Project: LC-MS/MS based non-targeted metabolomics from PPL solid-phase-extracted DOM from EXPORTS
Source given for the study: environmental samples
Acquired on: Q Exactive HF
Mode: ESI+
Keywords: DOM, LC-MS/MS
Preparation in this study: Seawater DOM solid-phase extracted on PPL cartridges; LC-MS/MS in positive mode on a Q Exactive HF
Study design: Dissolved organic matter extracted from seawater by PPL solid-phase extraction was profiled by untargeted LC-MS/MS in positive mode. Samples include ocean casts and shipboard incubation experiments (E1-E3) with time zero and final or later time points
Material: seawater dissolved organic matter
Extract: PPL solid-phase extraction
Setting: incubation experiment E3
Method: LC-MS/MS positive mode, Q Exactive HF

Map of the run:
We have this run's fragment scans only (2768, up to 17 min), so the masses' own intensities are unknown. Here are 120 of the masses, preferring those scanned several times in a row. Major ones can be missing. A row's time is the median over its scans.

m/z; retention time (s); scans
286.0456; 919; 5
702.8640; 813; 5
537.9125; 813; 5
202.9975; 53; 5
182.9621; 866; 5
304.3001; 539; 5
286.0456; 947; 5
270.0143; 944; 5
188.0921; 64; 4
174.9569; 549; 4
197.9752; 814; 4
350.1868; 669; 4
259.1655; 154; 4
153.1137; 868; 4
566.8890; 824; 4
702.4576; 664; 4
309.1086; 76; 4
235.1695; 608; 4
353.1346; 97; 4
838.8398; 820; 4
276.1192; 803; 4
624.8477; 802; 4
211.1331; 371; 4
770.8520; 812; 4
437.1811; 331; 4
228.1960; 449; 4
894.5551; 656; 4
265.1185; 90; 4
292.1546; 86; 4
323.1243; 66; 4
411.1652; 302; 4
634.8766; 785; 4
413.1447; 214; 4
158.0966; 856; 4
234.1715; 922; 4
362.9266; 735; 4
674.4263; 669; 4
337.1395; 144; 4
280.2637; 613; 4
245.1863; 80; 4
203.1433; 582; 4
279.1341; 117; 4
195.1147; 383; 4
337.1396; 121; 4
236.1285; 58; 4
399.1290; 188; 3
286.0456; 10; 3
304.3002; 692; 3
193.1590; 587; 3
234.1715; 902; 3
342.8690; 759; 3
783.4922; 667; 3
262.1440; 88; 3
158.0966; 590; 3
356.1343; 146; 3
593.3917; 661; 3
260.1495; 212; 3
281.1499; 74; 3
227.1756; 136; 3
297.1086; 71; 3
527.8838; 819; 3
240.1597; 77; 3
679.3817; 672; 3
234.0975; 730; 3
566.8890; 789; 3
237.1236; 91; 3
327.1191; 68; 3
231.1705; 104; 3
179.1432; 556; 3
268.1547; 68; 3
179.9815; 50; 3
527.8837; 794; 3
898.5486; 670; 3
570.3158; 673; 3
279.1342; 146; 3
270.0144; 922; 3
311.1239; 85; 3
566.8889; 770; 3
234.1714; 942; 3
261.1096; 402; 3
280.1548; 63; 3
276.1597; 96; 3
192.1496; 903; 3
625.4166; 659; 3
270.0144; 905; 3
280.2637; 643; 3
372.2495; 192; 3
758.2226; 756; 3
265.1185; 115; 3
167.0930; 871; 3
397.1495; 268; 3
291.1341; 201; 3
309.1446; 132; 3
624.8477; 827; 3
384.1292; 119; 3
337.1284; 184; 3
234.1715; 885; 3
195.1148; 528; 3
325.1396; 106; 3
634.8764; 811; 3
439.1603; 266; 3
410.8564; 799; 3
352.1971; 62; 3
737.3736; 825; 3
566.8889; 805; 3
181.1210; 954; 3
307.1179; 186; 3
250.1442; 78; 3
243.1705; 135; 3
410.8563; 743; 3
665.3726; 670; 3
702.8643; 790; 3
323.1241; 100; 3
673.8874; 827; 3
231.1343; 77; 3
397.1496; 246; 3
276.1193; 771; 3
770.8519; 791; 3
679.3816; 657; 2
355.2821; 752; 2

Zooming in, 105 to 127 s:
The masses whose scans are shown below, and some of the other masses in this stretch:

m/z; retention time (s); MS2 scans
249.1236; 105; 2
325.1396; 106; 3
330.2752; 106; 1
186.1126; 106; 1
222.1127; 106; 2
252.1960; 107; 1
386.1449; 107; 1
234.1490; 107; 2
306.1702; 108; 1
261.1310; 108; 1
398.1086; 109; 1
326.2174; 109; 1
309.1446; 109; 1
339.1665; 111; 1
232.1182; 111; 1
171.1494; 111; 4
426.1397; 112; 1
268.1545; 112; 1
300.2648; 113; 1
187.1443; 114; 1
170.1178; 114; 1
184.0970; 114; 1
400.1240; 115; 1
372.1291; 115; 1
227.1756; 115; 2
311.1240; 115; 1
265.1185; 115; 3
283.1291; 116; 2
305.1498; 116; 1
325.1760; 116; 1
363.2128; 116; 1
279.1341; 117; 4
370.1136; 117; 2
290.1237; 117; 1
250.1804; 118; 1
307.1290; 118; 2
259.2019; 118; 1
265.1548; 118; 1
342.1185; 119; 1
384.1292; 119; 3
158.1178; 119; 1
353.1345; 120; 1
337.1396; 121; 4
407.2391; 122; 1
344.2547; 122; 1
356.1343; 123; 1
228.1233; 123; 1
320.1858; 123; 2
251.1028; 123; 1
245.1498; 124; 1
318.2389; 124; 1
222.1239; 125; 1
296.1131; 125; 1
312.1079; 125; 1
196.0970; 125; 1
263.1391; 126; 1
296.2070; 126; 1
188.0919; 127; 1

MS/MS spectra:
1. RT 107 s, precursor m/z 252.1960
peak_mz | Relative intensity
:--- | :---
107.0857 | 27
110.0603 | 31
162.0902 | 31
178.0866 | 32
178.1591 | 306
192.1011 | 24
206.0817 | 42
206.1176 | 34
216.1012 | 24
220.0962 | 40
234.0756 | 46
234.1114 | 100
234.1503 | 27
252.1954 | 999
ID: Ion formula probably C15H26NO2+.

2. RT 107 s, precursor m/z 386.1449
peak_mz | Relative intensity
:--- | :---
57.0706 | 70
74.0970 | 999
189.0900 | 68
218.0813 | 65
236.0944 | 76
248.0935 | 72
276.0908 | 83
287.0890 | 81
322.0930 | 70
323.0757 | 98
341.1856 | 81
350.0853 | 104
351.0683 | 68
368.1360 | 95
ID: Fragments with one fitting formula: 74.0970 C4H12N+. No formula scored well. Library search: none.

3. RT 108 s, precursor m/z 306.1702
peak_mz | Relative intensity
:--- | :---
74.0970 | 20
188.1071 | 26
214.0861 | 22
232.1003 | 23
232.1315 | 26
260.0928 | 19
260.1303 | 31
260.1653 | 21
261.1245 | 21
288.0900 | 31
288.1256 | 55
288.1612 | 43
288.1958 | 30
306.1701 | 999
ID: Losses from the precursor: H2O to 288.1612, CH2O2 to 260.1653. Ion C17H24NO4+, likely [M+H]+ of C17H23NO4; structure open.

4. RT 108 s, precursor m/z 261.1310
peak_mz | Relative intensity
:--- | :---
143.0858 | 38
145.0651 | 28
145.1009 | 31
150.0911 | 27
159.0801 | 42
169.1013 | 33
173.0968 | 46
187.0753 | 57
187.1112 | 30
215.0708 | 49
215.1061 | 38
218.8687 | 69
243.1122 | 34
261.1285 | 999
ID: Fragments with one fitting formula: 169.1013 C13H13+, 143.0858 C11H11+. No formula scored well. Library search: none.

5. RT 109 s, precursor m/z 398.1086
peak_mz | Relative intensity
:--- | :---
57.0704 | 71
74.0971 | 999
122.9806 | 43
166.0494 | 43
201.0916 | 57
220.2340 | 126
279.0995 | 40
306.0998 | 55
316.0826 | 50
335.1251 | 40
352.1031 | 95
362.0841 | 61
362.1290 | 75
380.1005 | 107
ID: Fragments with one fitting formula: 74.0971 C4H12N+, 57.0704 C4H9+. Candidate ion formulas, none certain: C14H22N3NaO7P+, score 0.19. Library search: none.

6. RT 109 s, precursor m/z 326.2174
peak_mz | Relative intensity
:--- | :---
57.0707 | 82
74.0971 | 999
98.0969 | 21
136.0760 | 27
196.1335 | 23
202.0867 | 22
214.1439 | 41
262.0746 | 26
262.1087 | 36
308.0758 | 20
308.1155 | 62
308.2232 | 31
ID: Fragments with one fitting formula: 74.0971 C4H12N+. Candidate ion formulas, none certain: C14H32NO7+, score 0.55. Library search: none.

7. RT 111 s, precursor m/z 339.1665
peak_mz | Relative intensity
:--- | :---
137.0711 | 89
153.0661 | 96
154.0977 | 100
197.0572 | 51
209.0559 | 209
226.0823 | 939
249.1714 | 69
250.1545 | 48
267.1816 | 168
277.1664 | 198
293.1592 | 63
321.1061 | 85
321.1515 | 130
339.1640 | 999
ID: Fragments with one fitting formula: 154.0977 C7H12N3O+, 153.0661 C7H9N2O2+, 137.0711 C7H9N2O+. Candidate ion formulas, none certain: C15H23N4O5+, score 0.71. If right, neutral C15H22N4O5, [M+H]+. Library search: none.

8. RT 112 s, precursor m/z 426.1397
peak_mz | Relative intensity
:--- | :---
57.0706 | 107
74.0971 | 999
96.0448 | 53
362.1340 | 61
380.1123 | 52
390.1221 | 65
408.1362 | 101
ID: Fragments with one fitting formula: 96.0448 C5H6NO+, 74.0971 C4H12N+. Candidate ion formulas, none certain: C19H24NO10+, score 0.62. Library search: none.

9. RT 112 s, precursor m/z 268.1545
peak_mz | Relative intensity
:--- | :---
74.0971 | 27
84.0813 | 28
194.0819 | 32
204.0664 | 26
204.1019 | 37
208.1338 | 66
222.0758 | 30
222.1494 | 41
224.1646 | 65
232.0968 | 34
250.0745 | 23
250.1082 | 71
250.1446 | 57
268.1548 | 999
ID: Losses from the precursor: H2O to 250.1446, CO2 to 224.1646, CH2O2 to 222.1494, C2H4O2 to 208.1338. Ion C14H22NO4+, likely [M+H]+ of C14H21NO4; structure open.
Candidates for C14H21NO4 [M+H]+, with the chance of each: 3,5-diethoxycarbonyl-1,4-dihydrocollidine, CCOC(=O)C1=C(C)NC(C)=C(C(=O)OCC)C1C (0.25) | CCOC(=O)CCc1c(C)[nH]c(C(=O)OCC)c1C (0.03) | Aspersitin, CCC(C)C(=O)C1=C(N)C(C)(O)C(=O)C(C)=C1OC (0.03) | not listed (0.69)

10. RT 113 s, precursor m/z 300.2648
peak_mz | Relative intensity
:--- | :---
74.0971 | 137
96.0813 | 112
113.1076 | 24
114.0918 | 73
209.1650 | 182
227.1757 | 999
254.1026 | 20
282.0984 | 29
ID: Ion formula probably C16H34N3O2+.

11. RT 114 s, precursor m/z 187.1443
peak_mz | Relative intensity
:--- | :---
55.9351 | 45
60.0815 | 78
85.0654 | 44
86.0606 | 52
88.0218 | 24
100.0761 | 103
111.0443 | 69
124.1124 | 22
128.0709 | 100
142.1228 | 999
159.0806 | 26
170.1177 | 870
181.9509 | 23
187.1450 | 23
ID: Losses from the precursor: NH3 to 170.1177, CH3NO to 142.1228. [M+H]+ of C9H18N2O2; best candidate, uncertain: N'-propylhexanediamide, CCCNC(=O)CCCCC(N)=O. Class: Fatty Acyls.
Candidates for C9H18N2O2 [M+H]+, with the chance of each: N'-propylhexanediamide, CCCNC(=O)CCCCC(N)=O (0.57) | not listed (0.43)

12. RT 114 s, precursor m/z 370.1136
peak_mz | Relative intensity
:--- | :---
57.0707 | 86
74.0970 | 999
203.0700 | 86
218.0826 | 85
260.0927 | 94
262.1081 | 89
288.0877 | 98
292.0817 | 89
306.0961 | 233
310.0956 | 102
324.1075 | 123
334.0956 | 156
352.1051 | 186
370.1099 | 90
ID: Losses from the precursor: H2O to 352.1051. Ion formula probably C16H20NO9+. A better scan would help confirm this.

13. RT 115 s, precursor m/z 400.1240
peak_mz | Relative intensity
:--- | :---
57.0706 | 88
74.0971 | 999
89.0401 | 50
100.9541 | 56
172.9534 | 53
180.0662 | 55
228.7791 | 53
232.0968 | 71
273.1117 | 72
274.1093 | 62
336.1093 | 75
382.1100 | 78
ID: Fragments with one fitting formula: 74.0971 C4H12N+. Candidate ion formulas, none certain: C18H21ClF2N3O3+, score 0.91. If right, neutral C18H20ClF2N3O3, [M+H]+. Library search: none.

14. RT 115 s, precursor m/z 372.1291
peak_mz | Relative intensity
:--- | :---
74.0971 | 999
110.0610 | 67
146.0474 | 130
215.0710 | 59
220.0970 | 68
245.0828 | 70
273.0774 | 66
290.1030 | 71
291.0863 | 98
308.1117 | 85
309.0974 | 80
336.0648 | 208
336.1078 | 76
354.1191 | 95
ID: Ion formula probably C16H22NO9+.

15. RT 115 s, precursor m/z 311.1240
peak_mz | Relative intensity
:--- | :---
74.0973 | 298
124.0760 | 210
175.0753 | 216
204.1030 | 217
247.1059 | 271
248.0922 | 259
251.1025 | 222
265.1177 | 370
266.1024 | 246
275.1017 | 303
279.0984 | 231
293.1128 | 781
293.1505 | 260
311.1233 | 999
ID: Losses from the precursor: CH4O to 279.0984, CH3NO to 266.1024, C2H4O2 to 251.1025. Ion C14H19N2O6+, likely [M+H]+ of C14H18N2O6; structure open.
Candidates for C14H18N2O6 [M+H]+, with the chance of each: NC(=O)CCC(NC(Cc1ccc(O)cc1)C(=O)O)C(=O)O (0.20) | Glutamyltyrosine, NC(CCC(=O)NC(Cc1ccc(O)cc1)C(=O)O)C(=O)O (0.04) | Valine-betaxanthin, CC(C)C(N=CC=C1C=C(C(=O)O)NC(C(=O)O)C1)C(=O)O (0.03) | not listed (0.73)

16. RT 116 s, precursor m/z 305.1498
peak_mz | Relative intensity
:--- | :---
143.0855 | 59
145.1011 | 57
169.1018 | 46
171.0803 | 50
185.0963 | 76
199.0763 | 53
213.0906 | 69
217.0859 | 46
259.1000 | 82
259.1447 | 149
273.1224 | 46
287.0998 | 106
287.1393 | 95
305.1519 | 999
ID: Losses from the precursor: H2O to 287.1393, CH2O2 to 259.1447. Ion C16H21N2O4+, likely [M+H]+ of C16H20N2O4; structure open.

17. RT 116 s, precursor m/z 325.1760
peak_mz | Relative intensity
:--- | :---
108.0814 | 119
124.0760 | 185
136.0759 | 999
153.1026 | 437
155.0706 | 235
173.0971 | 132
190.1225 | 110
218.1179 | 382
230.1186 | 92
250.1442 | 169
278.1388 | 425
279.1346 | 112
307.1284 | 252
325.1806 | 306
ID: Ion formula probably C16H25N2O5+.

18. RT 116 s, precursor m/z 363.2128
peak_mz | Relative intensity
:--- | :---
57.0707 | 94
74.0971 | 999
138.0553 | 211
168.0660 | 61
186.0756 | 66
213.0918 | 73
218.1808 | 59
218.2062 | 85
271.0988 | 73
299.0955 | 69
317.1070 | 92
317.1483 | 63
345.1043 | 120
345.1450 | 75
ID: Fragments with one fitting formula: 138.0553 C7H8NO2+, 74.0971 C4H12N+. Candidate ion formulas, none certain: C16H31N2O7+, score 0.23. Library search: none.

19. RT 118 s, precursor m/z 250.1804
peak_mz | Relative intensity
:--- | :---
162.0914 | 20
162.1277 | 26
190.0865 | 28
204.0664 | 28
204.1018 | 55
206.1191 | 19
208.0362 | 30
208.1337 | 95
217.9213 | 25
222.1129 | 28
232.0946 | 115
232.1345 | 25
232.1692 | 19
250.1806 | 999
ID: Losses from the precursor: C3H6 to 208.1337. Ion C15H24NO2+, likely [M+H]+ of C15H23NO2; structure open.

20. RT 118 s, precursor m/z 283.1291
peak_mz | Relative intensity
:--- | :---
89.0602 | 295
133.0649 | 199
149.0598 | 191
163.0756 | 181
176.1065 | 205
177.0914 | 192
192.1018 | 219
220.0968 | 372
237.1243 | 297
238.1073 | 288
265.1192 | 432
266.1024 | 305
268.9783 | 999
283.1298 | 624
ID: Losses from the precursor: NH3 to 266.1024, H2O to 265.1192, CH3NO to 238.1073, CH2O2 to 237.1243. Ion formula probably C13H19N2O5+.

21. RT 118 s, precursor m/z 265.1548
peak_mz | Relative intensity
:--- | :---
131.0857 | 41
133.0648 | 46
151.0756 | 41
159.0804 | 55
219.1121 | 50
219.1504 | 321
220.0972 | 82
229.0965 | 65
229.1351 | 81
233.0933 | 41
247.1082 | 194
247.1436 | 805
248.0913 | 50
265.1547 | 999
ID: Losses from the precursor: 2 H2O to 229.1351, C2H7N to 220.0972, CH2O2 to 219.1504. Composition C14H21N2O3+; not identified further. A better scan would help confirm this.

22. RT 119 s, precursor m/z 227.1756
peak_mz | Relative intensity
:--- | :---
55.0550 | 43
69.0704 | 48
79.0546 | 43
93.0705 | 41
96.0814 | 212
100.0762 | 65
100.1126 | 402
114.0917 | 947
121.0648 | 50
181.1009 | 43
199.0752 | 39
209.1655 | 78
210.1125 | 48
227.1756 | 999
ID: Composition C12H23N2O2+; not identified further. A better scan would help confirm this.

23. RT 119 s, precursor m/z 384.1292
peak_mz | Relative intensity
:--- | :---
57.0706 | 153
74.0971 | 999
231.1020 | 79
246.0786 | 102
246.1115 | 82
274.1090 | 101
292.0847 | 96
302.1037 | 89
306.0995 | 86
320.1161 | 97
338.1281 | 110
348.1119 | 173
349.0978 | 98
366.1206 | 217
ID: Losses from the precursor: H2O to 366.1206. Composition C17H22NO9+; not identified further. A better scan would help confirm this.

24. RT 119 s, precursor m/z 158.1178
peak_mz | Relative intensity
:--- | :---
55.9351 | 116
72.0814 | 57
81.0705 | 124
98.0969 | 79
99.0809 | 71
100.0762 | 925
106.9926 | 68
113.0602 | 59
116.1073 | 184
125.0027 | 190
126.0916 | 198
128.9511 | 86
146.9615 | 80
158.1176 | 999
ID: Losses from the precursor: CH4O to 126.0916, C2H2O to 116.1073. Ion C8H16NO2+, likely [M+H]+ of C8H15NO2; structure open.

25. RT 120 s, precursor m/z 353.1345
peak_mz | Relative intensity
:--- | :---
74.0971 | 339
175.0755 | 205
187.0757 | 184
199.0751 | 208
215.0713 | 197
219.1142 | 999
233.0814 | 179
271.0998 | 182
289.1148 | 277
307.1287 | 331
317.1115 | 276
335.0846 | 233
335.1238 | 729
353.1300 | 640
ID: Losses from the precursor: H2O to 335.1238, CH2O2 to 307.1287. Ion formula probably C16H21N2O7+. A better scan would help confirm this.

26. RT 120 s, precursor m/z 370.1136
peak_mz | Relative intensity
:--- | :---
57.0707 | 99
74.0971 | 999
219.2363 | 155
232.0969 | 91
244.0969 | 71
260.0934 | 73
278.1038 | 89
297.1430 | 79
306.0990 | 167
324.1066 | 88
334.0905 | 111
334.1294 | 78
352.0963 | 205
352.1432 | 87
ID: Losses from the precursor: CH2O2 + H2O to 306.0990. Ion formula probably C16H20NO9+.

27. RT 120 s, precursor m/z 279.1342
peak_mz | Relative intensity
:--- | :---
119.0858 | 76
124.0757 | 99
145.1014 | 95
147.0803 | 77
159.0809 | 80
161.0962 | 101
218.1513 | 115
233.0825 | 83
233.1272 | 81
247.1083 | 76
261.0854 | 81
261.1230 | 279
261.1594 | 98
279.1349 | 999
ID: Losses from the precursor: CH4O to 247.1083. Ion C14H19N2O4+, likely [M+H]+ of C14H18N2O4; structure open.

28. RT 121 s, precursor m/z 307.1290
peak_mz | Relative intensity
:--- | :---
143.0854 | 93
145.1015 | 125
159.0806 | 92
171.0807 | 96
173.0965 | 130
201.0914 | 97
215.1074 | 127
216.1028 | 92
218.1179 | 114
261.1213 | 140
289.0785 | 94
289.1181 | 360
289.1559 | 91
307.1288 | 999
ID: Losses from the precursor: H2O to 289.1181. Ion formula probably C15H19N2O5+.

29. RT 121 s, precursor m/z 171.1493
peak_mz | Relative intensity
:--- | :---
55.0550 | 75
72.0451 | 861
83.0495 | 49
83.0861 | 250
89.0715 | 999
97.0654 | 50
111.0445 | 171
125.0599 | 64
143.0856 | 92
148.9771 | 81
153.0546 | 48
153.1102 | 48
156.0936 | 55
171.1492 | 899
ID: Ion C9H19N2O+, likely [M+H]+ of C9H18N2O; structure open.
Candidates for C9H18N2O [M+H]+, with the chance of each: 3-Cyclohexyl-1,1-dimethylurea, CN(C)C(=O)NC1CCCCC1 (0.14) | not listed (0.86)

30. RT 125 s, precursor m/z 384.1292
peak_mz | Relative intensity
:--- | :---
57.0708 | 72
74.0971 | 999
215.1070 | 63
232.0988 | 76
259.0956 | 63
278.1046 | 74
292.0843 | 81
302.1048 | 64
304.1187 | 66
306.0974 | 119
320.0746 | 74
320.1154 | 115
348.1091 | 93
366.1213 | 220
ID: Ion formula probably C17H22NO9+.

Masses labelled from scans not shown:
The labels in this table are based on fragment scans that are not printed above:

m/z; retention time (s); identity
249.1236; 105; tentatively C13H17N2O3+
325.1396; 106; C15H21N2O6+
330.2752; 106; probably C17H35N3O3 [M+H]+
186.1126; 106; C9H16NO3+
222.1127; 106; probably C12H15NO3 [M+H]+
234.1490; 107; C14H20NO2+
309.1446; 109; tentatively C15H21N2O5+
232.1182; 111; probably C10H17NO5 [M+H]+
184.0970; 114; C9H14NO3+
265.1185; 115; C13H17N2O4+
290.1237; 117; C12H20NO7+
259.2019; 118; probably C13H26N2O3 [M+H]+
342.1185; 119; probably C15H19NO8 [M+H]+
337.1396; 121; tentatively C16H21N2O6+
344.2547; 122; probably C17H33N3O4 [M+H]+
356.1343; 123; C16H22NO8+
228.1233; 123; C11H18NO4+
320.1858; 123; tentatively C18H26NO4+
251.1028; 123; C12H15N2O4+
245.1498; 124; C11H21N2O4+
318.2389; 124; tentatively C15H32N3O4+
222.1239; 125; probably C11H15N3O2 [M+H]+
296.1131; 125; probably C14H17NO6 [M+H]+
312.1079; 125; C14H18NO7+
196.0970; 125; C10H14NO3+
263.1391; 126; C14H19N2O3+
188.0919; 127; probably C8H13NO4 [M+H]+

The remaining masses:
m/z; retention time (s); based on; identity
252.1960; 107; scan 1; tentatively C15H26NO2+
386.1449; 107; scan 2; unknown
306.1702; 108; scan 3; probably C17H23NO4 [M+H]+
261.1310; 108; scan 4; unknown
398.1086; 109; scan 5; unknown
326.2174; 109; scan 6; unknown
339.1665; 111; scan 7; unknown
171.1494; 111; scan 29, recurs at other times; probably C9H18N2O [M+H]+ (perhaps background, or a peak's tail)
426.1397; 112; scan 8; unknown
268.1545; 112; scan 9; probably C14H21NO4 [M+H]+
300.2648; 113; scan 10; tentatively C16H34N3O2+
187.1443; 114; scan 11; tentatively N'-propylhexanediamide, C9H18N2O2 [M+H]+, usually a lab contaminant
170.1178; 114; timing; probably [M+H-NH3]+ of the molecule that gives 187.1443 (tentatively N'-propylhexanediamide), usually a lab contaminant
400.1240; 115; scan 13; unknown
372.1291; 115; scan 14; tentatively C16H22NO9+
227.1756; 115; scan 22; probably C12H23N2O2+
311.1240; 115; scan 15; probably C14H18N2O6 [M+H]+
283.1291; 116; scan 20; tentatively C13H19N2O5+
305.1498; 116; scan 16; probably C16H20N2O4 [M+H]+
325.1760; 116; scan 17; tentatively C16H25N2O5+
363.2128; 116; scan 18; unknown
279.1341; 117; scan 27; probably C14H18N2O4 [M+H]+
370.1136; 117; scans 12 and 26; tentatively C16H20NO9+
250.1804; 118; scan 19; probably C15H23NO2 [M+H]+
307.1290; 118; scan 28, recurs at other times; tentatively C15H19N2O5+ (perhaps background, or a peak's tail)
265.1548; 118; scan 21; probably C14H21N2O3+
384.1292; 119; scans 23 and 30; probably C17H22NO9+
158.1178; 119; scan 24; probably C8H15NO2 [M+H]+
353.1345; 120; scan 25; tentatively C16H21N2O7+
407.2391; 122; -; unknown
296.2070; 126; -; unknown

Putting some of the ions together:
- At 114 s, 2 masses probably come from one molecule, tentatively N'-propylhexanediamide (C9H18N2O2), usually a lab contaminant: 187.1443 [M+H]+ and 170.1178 [M+H-NH3]+.